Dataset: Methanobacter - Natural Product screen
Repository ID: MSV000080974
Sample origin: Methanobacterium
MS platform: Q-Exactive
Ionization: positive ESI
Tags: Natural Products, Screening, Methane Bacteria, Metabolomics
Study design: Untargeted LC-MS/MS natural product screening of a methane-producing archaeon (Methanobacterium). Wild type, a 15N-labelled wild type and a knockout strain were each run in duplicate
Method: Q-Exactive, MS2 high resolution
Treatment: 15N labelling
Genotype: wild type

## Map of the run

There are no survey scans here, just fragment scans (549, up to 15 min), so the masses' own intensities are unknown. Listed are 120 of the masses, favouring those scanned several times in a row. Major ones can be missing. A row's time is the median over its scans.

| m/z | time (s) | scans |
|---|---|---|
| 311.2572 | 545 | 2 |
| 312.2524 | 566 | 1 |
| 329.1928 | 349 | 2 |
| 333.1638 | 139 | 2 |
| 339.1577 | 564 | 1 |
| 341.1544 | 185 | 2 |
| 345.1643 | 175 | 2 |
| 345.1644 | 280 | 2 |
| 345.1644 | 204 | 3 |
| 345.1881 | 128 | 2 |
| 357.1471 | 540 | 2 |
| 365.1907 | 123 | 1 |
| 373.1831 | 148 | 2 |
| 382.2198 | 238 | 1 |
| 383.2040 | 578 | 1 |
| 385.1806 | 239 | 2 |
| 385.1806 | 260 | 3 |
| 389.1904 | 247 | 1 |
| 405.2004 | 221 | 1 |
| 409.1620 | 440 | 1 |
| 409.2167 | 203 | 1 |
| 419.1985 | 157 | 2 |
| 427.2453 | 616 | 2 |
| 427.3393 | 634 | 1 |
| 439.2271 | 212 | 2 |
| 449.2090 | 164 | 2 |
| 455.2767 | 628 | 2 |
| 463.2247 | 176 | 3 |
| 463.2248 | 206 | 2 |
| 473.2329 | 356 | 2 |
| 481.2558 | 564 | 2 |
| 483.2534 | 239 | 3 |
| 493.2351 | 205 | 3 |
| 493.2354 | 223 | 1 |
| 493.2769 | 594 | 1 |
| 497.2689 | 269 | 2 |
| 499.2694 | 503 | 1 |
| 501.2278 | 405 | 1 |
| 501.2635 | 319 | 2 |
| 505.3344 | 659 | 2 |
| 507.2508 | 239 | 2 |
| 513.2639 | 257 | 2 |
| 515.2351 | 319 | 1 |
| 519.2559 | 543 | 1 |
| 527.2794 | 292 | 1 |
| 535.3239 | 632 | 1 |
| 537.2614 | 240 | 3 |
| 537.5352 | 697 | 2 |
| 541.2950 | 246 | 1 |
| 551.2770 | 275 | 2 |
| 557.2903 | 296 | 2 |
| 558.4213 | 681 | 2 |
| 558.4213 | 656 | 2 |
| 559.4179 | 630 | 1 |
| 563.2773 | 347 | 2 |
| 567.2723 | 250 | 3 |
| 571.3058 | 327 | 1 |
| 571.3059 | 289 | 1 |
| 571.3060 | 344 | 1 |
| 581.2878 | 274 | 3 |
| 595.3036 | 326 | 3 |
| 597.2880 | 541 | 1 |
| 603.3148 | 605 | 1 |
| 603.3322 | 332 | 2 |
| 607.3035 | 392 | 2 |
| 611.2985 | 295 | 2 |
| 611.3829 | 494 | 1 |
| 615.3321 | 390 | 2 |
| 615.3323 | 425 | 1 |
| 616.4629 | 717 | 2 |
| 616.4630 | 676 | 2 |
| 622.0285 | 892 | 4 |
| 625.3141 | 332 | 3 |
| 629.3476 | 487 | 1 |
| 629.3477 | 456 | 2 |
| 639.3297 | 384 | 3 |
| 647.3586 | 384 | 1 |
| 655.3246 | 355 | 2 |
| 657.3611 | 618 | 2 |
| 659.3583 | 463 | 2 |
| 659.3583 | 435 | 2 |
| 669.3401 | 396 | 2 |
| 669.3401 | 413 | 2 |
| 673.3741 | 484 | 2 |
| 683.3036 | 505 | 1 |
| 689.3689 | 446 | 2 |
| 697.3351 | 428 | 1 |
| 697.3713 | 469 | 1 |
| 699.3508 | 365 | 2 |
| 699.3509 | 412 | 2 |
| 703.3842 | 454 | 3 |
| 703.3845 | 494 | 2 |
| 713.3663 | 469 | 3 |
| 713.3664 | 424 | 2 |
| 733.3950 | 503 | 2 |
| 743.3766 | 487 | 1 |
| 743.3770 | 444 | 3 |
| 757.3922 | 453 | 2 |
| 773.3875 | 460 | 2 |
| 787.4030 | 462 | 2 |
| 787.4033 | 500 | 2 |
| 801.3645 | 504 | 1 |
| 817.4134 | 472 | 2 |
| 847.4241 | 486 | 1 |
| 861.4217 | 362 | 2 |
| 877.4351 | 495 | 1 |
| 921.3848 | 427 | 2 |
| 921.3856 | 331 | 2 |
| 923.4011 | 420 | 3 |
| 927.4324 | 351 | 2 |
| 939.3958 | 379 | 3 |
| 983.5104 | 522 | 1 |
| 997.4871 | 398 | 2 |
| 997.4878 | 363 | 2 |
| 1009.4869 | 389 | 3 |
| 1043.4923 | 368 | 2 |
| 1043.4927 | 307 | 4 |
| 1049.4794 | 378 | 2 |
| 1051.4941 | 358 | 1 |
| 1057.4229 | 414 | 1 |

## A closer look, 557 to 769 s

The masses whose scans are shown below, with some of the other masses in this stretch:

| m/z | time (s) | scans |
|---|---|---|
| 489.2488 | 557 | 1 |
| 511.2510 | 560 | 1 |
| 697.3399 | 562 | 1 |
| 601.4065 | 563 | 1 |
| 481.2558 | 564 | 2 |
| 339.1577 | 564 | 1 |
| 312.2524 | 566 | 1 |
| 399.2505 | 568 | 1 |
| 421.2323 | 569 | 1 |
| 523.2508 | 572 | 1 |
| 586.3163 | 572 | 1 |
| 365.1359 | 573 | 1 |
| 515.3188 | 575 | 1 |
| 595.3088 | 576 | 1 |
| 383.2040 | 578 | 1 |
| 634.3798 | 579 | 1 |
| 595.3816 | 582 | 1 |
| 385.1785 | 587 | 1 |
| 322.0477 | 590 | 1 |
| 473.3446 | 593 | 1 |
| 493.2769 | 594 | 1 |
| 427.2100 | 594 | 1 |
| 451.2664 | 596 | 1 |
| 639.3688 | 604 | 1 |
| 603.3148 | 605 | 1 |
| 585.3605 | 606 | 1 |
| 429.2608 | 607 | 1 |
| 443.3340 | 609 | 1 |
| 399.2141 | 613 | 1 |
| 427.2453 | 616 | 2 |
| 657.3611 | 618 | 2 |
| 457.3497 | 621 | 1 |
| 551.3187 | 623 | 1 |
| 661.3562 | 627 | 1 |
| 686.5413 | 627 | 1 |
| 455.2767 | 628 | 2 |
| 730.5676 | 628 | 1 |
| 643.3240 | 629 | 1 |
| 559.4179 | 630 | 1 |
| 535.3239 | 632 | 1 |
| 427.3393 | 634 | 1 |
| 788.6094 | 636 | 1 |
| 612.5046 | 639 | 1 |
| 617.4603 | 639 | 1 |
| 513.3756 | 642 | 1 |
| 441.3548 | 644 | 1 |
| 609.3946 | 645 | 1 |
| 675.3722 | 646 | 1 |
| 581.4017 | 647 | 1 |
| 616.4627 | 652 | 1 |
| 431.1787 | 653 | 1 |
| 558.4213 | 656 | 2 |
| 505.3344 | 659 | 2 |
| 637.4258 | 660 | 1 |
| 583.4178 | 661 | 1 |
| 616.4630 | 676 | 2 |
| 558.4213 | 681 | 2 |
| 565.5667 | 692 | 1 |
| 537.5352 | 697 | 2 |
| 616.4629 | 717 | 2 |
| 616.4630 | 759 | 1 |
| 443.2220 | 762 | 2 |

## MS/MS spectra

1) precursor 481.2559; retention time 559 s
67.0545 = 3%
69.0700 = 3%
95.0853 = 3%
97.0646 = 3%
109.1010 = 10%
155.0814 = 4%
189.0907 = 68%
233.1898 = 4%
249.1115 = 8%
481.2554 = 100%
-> Best ion formula, uncertain: C27H38NaO6+. Another ion of the same compound would help confirm this. Confidence 0.70.
Peak formulas, by exact mass:
67.0545 C5H7+
69.0700 C5H9+
95.0853 C7H11+
97.0646 C6H9O+
109.1010 C8H13+
189.0907 C12H13O2+
233.1898 C16H25O+
249.1115 C14H17O4+
481.2554 C27H38NaO6+ (precursor)

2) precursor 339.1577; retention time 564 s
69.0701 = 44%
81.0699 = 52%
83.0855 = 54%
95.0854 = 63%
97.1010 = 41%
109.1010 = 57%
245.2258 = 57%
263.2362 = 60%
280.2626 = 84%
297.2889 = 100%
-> Small ions: 109.1010 C8H13+, 97.1010 C7H13+, 95.0854 C7H11+, 83.0855 C6H11+, 81.0699 C6H9+, 69.0701 C5H9+. No confident formula. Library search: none.

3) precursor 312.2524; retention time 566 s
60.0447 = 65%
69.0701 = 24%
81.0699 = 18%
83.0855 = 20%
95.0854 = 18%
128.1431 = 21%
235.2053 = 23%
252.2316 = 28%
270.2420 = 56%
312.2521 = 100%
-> The ion is C18H34NO3+. Confidence 1.00.
Peak formulas, by exact mass:
60.0447 C2H6NO+
69.0701 C5H9+
81.0699 C6H9+
83.0855 C6H11+
95.0854 C7H11+
128.1431 C8H18N+
235.2053 C16H27O+ loss of C2H7NO2
252.2316 C16H30NO+ loss of C2H4O2
270.2420 C16H32NO2+ loss of C2H2O
312.2521 C18H34NO3+ (precursor)

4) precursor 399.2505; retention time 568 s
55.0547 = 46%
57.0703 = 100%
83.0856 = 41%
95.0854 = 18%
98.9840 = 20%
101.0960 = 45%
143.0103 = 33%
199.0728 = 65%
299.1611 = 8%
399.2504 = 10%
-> Formula C18H39O7P, ion [M+H]+. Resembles Tri(butoxyethyl)phosphate (CCCCOCCOP(=O)(OCCOCCCC)OCCOCCCC) but not peak for peak; possibly an isomer.
Peak formulas, by exact mass:
55.0547 C4H7+
57.0703 C4H9+
83.0856 C6H11+
98.9840 H4O4P+
101.0960 C6H13O+
143.0103 C2H8O5P+
199.0728 C6H16O5P+
299.1611 C12H28O6P+
399.2504 C18H40O7P+ (precursor)

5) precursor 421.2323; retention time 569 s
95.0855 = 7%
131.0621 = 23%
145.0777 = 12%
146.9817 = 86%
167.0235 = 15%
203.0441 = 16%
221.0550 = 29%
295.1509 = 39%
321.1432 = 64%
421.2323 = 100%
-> Comes out with scan 4, and the two masses fit one molecule, C18H39O7P, as [M+H]+ there and [M+Na]+ here. Tentatively Tri(butoxyethyl)phosphate, CCCCOCCOP(=O)(OCCOCCCC)OCCOCCCC (C18H39O7P, [M+Na]+). Confidence 0.63.
Structure candidates for C18H39O7P [M+Na]+, most likely first:
Tri(butoxyethyl)phosphate, CCCCOCCOP(=O)(OCCOCCCC)OCCOCCCC, p=0.63
tris[2-(2-methylpropoxy)ethyl] phosphate, CC(C)COCCOP(=O)(OCCOCC(C)C)OCCOCC(C)C, p=0.11
not listed, p=0.26
Peak formulas, by exact mass:
95.0855 C7H11+
146.9817 C2H5NaO4P+
203.0441 C6H13NaO4P+
221.0550 C6H15NaO5P+
321.1432 C12H27NaO6P+
421.2323 C18H39NaO7P+ (precursor)

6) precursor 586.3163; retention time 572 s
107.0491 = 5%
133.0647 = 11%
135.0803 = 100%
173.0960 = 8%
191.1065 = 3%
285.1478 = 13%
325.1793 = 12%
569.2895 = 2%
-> Ion C36H44NO6+, likely [M+NH4]+ of C36H40O6; structure open. Confidence 0.94.
Structure candidates for C36H40O6 [M+NH4]+, most likely first:
CC(C)(c1ccc(O)cc1)c1ccc(OCC(O)COc2ccc(C(C)(C)c3ccc(OCC4CO4)cc3)cc2)cc1, p=0.39
CC1(C)c2ccc(cc2)OCC(O)COc2ccc(cc2)C(C)(C)c2ccc(cc2)OCC(O)COc2ccc1cc2, p=0.32
not listed, p=0.29
Peak formulas, by exact mass:
107.0491 C7H7O+
133.0647 C9H9O+
135.0803 C9H11O+
173.0960 C12H13O+
285.1478 C18H21O3+
325.1793 C21H25O3+

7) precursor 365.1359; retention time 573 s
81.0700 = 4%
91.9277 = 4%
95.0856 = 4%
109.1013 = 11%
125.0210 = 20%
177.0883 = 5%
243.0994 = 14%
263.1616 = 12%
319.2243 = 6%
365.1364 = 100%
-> Ion C20H22NaO5+, likely [M+Na]+ of C20H22O5; structure open. Confidence 0.79.
Peak formulas, by exact mass:
81.0700 C6H9+
95.0856 C7H11+
109.1013 C8H13+
125.0210 C4H6NaO3+
243.0994 C13H16NaO3+
365.1364 C20H22NaO5+ (precursor)

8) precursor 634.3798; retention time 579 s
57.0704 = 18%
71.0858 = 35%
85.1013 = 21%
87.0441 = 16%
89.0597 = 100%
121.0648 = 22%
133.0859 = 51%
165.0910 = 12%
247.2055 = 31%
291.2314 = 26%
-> Best ion formula, uncertain: C31H56NO12+. Confidence 0.58.
Peak formulas, by exact mass:
57.0704 C4H9+
71.0858 C5H11+
85.1013 C6H13+
87.0441 C4H7O2+
89.0597 C4H9O2+
121.0648 C8H9O+
133.0859 C6H13O3+
165.0910 C10H13O2+
247.2055 C17H27O+
291.2314 C19H31O2+

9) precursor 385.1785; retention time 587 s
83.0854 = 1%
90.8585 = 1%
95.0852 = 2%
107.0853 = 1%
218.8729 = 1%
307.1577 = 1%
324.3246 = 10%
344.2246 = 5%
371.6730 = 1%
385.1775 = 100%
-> Small ions: 107.0853 C8H11+, 95.0852 C7H11+, 83.0854 C6H11+. No confident formula. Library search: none.

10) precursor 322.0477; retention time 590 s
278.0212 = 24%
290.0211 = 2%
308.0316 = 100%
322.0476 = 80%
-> No confident formula. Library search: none.

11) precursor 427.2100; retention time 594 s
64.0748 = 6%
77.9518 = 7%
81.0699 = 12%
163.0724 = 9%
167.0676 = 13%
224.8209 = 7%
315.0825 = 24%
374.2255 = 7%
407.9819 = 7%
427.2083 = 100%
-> Small ions: 81.0699 C6H9+. No confident formula. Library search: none.

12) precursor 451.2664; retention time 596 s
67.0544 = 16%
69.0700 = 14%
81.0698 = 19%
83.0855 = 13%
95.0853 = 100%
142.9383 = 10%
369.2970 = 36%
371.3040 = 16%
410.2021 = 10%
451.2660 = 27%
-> Small ions: 95.0853 C7H11+, 83.0855 C6H11+, 81.0698 C6H9+, 69.0700 C5H9+, 67.0544 C5H7+. No confident formula. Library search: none.

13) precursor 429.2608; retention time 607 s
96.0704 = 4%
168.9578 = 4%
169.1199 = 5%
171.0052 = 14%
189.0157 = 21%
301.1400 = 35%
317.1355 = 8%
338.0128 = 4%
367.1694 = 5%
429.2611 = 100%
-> Ion C24H38NaO5+, likely [M+Na]+ of C24H38O5; structure open. Confidence 0.99.
Peak formulas, by exact mass:
169.1199 C8H18NaO2+
189.0157 C8H6NaO4+
301.1400 C16H22NaO4+
317.1355 C16H22NaO5+
429.2611 C24H38NaO5+ (precursor)

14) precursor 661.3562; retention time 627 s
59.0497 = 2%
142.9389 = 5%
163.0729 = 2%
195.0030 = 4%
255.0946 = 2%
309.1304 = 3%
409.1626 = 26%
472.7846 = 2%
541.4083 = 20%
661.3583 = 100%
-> Small ions: 59.0497 C3H7O+. No confident formula. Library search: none.

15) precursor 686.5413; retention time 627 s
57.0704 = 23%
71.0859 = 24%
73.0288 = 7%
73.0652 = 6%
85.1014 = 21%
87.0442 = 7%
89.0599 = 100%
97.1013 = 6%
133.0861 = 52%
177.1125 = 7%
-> [M+NH4]+ of C35H72O11; a weak lead is CCCCCCCCCCCCCCCOCCOCCOCCOCCOCCOCCOCCOCCOCCOCCO or something close to it. Confidence 0.52.
Structure candidates for C35H72O11 [M+NH4]+, most likely first:
CCCCCCCCCCCCCCCOCCOCCOCCOCCOCCOCCOCCOCCOCCOCCO, p=0.40
not listed, p=0.60
Peak formulas, by exact mass:
57.0704 C4H9+
71.0859 C5H11+
73.0288 C3H5O2+
73.0652 C4H9O+
85.1014 C6H13+
87.0442 C4H7O2+
89.0599 C4H9O2+
97.1013 C7H13+
133.0861 C6H13O3+
177.1125 C8H17O4+

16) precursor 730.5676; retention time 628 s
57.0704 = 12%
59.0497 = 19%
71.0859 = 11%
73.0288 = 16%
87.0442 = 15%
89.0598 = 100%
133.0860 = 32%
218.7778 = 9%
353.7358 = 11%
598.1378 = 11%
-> Best ion formula, uncertain: C37H80NO12+. Confidence 0.73.
Peak formulas, by exact mass:
57.0704 C4H9+
59.0497 C3H7O+
71.0859 C5H11+
73.0288 C3H5O2+
87.0442 C4H7O2+
89.0598 C4H9O2+
133.0860 C6H13O3+

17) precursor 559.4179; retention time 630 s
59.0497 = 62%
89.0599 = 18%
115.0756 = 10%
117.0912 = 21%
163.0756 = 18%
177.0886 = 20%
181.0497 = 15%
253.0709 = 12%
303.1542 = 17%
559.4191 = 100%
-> Small ions: 89.0599 C4H9O2+, 59.0497 C3H7O+. Possible markers: 89.0599 (polyethylene glycol unit). No confident formula. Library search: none.

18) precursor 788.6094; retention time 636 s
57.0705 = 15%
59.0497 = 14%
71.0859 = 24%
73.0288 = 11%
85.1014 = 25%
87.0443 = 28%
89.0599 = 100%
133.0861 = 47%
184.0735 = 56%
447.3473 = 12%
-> Small ions: 89.0599 C4H9O2+, 87.0443 C4H7O2+, 85.1014 C6H13+, 73.0288 C3H5O2+, 71.0859 C5H11+, 59.0497 C3H7O+, 57.0705 C4H9+. Possible markers: 89.0599 (polyethylene glycol unit). No confident formula. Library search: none.

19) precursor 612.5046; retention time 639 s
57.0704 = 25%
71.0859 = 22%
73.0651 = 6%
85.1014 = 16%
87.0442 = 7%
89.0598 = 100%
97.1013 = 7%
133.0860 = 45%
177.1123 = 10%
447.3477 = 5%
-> [M+NH4]+ of C32H66O9; a weak lead is CCCCCCCCCCCCOCCOCCOCCOCCOCCOCCOCCOCCOCCCC or something close to it. Confidence 0.65. Class: Organooxygen compounds.
Peak formulas, by exact mass:
57.0704 C4H9+
71.0859 C5H11+
73.0651 C4H9O+
85.1014 C6H13+
87.0442 C4H7O2+
97.1013 C7H13+

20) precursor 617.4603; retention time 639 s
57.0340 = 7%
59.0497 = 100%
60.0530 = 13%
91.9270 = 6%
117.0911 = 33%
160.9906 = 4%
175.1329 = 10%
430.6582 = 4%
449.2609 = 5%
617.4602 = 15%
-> Appears at about the same time as scan 19, and the two masses fit one molecule, C32H66O9, as [M+NH4]+ there and [M+Na]+ here. [M+Na]+ of C32H66O9; a weak lead is CCCCCCCCCCCCOCCOCCOCCOCCOCCOCCOCCOCCOCCCC or something close to it. Another ion of the same compound would help confirm this. Confidence 0.60.
Peak formulas, by exact mass:
57.0340 C3H5O+
59.0497 C3H7O+
117.0911 C6H13O2+
175.1329 C9H19O3+
617.4602 C32H66NaO9+ (precursor)

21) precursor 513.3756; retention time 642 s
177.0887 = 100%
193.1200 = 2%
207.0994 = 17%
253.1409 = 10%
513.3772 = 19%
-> Tentative formulas, best first: C27H54NaO7+ 0.17. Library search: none.

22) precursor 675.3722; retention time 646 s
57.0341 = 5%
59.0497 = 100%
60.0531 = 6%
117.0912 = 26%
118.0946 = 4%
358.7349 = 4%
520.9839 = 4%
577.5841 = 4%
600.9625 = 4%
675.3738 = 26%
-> Small ions: 59.0497 C3H7O+, 57.0341 C3H5O+. Tentative formulas, best first: C37H55O11+ 0.21. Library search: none.

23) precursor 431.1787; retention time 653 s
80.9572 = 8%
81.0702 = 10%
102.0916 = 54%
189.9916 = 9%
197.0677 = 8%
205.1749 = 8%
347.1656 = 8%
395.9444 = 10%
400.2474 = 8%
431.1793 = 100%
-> Small ions: 81.0702 C6H9+. No confident formula. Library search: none.

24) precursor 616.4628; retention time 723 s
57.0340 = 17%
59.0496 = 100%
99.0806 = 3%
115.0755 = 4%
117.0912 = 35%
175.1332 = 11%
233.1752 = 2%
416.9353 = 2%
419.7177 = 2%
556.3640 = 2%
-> Tentatively PPG (10), CC(O)COC(C)COC(C)COC(C)COC(C)COC(C)COC(C)COC(C)COC(C)COC(C)CO (C30H62O11, [M+NH4]+). Confidence 0.69. Class: Organooxygen compounds.
Structure candidates for C30H62O11 [M+NH4]+, most likely first:
PPG (10), CC(O)COC(C)COC(C)COC(C)COC(C)COC(C)COC(C)COC(C)COC(C)COC(C)CO, p=0.69
CC(O)COC(C)COC(C)COC(C)COC(C)COCC(C)OCC(C)OCC(C)OCC(C)OCC(C)O, p=0.06
not listed, p=0.25
Peak formulas, by exact mass:
57.0340 C3H5O+
59.0496 C3H7O+
117.0912 C6H13O2+
175.1332 C9H19O3+

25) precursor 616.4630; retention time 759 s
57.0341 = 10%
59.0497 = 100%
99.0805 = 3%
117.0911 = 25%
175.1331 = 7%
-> PPG (10), CC(O)COC(C)COC(C)COC(C)COC(C)COC(C)COC(C)COC(C)COC(C)COC(C)CO or a close isomer (C30H62O11, [M+NH4]+). Confidence 0.96.
Structure candidates for C30H62O11 [M+NH4]+, most likely first:
PPG (10), CC(O)COC(C)COC(C)COC(C)COC(C)COC(C)COC(C)COC(C)COC(C)COC(C)CO, p=0.40
CC(O)COC(C)COC(C)COC(C)COC(C)COCC(C)OCC(C)OCC(C)OCC(C)OCC(C)O, p=0.06
not listed, p=0.54
Peak formulas, by exact mass:
57.0341 C3H5O+
59.0497 C3H7O+
117.0911 C6H13O2+
175.1331 C9H19O3+

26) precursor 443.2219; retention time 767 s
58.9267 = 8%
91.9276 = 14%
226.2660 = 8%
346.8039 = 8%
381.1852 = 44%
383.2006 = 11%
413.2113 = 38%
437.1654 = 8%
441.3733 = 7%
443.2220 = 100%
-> The ion is C16H32N6NaO7+. A better scan would help confirm this.

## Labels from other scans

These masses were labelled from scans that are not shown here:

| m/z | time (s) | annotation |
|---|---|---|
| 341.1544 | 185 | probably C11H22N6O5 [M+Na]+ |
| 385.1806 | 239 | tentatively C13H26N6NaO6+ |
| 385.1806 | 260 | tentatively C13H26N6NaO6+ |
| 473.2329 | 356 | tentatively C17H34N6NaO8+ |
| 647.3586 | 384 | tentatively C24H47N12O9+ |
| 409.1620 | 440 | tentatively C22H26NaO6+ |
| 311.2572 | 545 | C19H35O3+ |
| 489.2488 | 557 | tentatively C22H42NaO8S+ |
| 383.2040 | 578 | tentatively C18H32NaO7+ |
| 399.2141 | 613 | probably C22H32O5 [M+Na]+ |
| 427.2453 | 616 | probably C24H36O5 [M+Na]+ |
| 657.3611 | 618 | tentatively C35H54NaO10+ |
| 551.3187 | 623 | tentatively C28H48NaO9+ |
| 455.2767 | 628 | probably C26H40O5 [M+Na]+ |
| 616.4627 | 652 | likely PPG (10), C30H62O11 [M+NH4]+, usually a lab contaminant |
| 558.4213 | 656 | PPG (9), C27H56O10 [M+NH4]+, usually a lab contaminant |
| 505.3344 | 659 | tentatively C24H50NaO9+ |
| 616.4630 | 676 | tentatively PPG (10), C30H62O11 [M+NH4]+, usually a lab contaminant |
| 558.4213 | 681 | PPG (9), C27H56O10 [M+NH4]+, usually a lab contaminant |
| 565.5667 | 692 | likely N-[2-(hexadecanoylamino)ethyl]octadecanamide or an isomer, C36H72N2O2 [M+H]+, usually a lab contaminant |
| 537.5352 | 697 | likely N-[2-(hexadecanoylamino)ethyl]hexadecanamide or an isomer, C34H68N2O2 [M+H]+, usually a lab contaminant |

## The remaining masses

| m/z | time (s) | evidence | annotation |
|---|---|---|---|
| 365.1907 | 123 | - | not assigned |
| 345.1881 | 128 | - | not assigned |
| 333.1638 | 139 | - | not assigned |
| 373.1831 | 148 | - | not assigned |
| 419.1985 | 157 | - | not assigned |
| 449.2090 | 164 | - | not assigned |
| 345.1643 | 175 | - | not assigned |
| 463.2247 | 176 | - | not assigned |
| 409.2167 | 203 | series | likely a PEG-type polymer or detergent, in a series 44.026 Da apart in neutral mass |
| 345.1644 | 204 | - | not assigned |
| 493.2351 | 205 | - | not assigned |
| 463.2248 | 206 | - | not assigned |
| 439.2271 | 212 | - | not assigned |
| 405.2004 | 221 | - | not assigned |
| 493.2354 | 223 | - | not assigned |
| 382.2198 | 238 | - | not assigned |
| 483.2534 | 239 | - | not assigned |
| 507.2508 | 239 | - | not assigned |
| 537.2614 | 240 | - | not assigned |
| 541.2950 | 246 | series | likely a PEG-type polymer or detergent, in a series 44.026 Da apart in neutral mass |
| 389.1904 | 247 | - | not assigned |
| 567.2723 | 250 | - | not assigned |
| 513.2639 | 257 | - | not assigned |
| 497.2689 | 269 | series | likely a PEG-type polymer or detergent, in a series 44.026 Da apart in neutral mass |
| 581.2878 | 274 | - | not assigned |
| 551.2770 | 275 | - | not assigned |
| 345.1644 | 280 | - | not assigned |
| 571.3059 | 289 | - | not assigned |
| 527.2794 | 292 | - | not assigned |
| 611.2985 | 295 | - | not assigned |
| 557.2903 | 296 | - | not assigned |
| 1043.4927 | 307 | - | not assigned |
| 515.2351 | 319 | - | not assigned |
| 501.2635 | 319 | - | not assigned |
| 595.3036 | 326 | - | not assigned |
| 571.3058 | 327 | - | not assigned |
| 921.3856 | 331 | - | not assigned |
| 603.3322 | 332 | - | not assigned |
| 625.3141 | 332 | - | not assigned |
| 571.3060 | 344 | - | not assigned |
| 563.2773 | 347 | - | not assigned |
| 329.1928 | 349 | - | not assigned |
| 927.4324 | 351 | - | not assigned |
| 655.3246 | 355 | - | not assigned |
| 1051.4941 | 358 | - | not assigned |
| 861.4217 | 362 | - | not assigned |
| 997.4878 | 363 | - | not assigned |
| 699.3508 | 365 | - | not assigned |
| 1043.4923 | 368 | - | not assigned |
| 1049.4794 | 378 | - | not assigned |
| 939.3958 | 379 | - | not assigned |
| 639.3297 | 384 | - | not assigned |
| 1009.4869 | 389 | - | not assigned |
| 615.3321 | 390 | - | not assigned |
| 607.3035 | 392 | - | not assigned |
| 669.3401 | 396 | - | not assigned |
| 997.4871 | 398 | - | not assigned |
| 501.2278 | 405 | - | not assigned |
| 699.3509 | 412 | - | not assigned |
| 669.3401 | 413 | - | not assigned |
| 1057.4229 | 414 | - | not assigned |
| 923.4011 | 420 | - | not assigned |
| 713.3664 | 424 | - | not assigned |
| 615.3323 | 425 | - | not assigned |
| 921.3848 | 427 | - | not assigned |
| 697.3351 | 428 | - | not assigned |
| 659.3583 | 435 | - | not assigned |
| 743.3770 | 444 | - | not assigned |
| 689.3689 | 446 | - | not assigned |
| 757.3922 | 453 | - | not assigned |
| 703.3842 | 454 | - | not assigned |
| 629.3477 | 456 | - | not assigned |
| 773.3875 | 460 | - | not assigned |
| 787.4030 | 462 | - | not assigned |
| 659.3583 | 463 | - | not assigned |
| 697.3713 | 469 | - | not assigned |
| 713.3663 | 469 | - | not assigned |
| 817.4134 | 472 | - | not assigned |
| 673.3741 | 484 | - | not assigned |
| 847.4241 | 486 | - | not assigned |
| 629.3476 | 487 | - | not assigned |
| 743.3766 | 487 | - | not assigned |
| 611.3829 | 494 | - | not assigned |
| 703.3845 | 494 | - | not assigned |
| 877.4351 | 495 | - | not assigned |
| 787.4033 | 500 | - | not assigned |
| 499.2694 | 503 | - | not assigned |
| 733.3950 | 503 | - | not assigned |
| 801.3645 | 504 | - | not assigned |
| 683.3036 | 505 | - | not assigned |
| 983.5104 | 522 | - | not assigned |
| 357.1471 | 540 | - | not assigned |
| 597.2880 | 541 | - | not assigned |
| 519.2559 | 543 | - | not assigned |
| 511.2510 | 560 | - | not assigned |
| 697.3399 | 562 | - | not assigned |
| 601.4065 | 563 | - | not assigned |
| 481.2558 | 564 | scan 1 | tentatively C27H38NaO6+ |
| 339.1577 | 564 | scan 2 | not assigned |
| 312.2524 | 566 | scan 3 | C18H34NO3+ |
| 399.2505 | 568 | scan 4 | tentatively Tri(butoxyethyl)phosphate or an isomer, C18H39O7P [M+H]+, usually a lab contaminant |
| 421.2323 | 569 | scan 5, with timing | probably [M+Na]+ of the molecule that gives 399.2505 (tentatively Tri(butoxyethyl)phosphate or an isomer), usually a lab contaminant |
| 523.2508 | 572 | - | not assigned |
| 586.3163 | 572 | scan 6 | probably C36H40O6 [M+NH4]+ |
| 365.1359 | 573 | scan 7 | probably C20H22O5 [M+Na]+ |
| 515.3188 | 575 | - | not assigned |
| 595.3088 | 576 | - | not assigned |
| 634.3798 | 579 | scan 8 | tentatively C31H56NO12+ |
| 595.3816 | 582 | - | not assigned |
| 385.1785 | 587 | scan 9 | not assigned |
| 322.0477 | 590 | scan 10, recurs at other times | not assigned (perhaps background, or a peak's tail) |
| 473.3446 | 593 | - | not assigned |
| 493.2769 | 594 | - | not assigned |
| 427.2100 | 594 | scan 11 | not assigned |
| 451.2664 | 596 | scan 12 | not assigned |
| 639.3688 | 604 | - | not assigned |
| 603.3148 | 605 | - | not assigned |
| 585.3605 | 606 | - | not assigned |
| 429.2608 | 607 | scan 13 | probably C24H38O5 [M+Na]+ |
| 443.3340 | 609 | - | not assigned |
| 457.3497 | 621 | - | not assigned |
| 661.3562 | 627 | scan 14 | not assigned |
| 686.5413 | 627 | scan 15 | tentatively CCCCCCCCCCCCCCCOCCOCCOCCOCCOCCOCCOCCOCCOCCOCCO or an isomer, C35H72O11 [M+NH4]+, usually a lab contaminant |
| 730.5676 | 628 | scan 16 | tentatively C37H80NO12+ |
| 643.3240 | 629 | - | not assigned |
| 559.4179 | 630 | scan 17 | not assigned |
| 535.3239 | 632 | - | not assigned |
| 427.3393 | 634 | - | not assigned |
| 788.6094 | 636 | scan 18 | not assigned |
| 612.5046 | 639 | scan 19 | tentatively CCCCCCCCCCCCOCCOCCOCCOCCOCCOCCOCCOCCOCCCC or an isomer, C32H66O9 [M+NH4]+, usually a lab contaminant |
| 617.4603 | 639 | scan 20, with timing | probably [M+Na]+ of the molecule that gives 612.5046 (tentatively CCCCCCCCCCCCOCCOCCOCCOCCOCCOCCOCCOCCOCCCC or an isomer), usually a lab contaminant |
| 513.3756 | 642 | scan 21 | not assigned |
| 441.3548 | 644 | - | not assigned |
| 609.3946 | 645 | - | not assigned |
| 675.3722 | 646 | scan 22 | not assigned |
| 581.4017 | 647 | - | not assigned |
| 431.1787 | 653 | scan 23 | not assigned |
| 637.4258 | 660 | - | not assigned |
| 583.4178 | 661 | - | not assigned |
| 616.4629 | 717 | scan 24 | tentatively PPG (10), C30H62O11 [M+NH4]+, usually a lab contaminant |
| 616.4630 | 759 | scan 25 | PPG (10) or an isomer, C30H62O11 [M+NH4]+, usually a lab contaminant |
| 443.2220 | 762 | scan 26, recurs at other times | probably C16H32N6NaO7+ (perhaps background, or a peak's tail) |
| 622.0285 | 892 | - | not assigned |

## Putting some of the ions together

- At 568 s, 2 masses probably come from one molecule, tentatively Tri(butoxyethyl)phosphate or an isomer (C18H39O7P), usually a lab contaminant: 399.2505 [M+H]+ and 421.2323 [M+Na]+.
- At 639 s, 2 masses probably come from one molecule, tentatively CCCCCCCCCCCCOCCOCCOCCOCCOCCOCCOCCOCCOCCCC or an isomer (C32H66O9), usually a lab contaminant: 612.5046 [M+NH4]+ and 617.4603 [M+Na]+.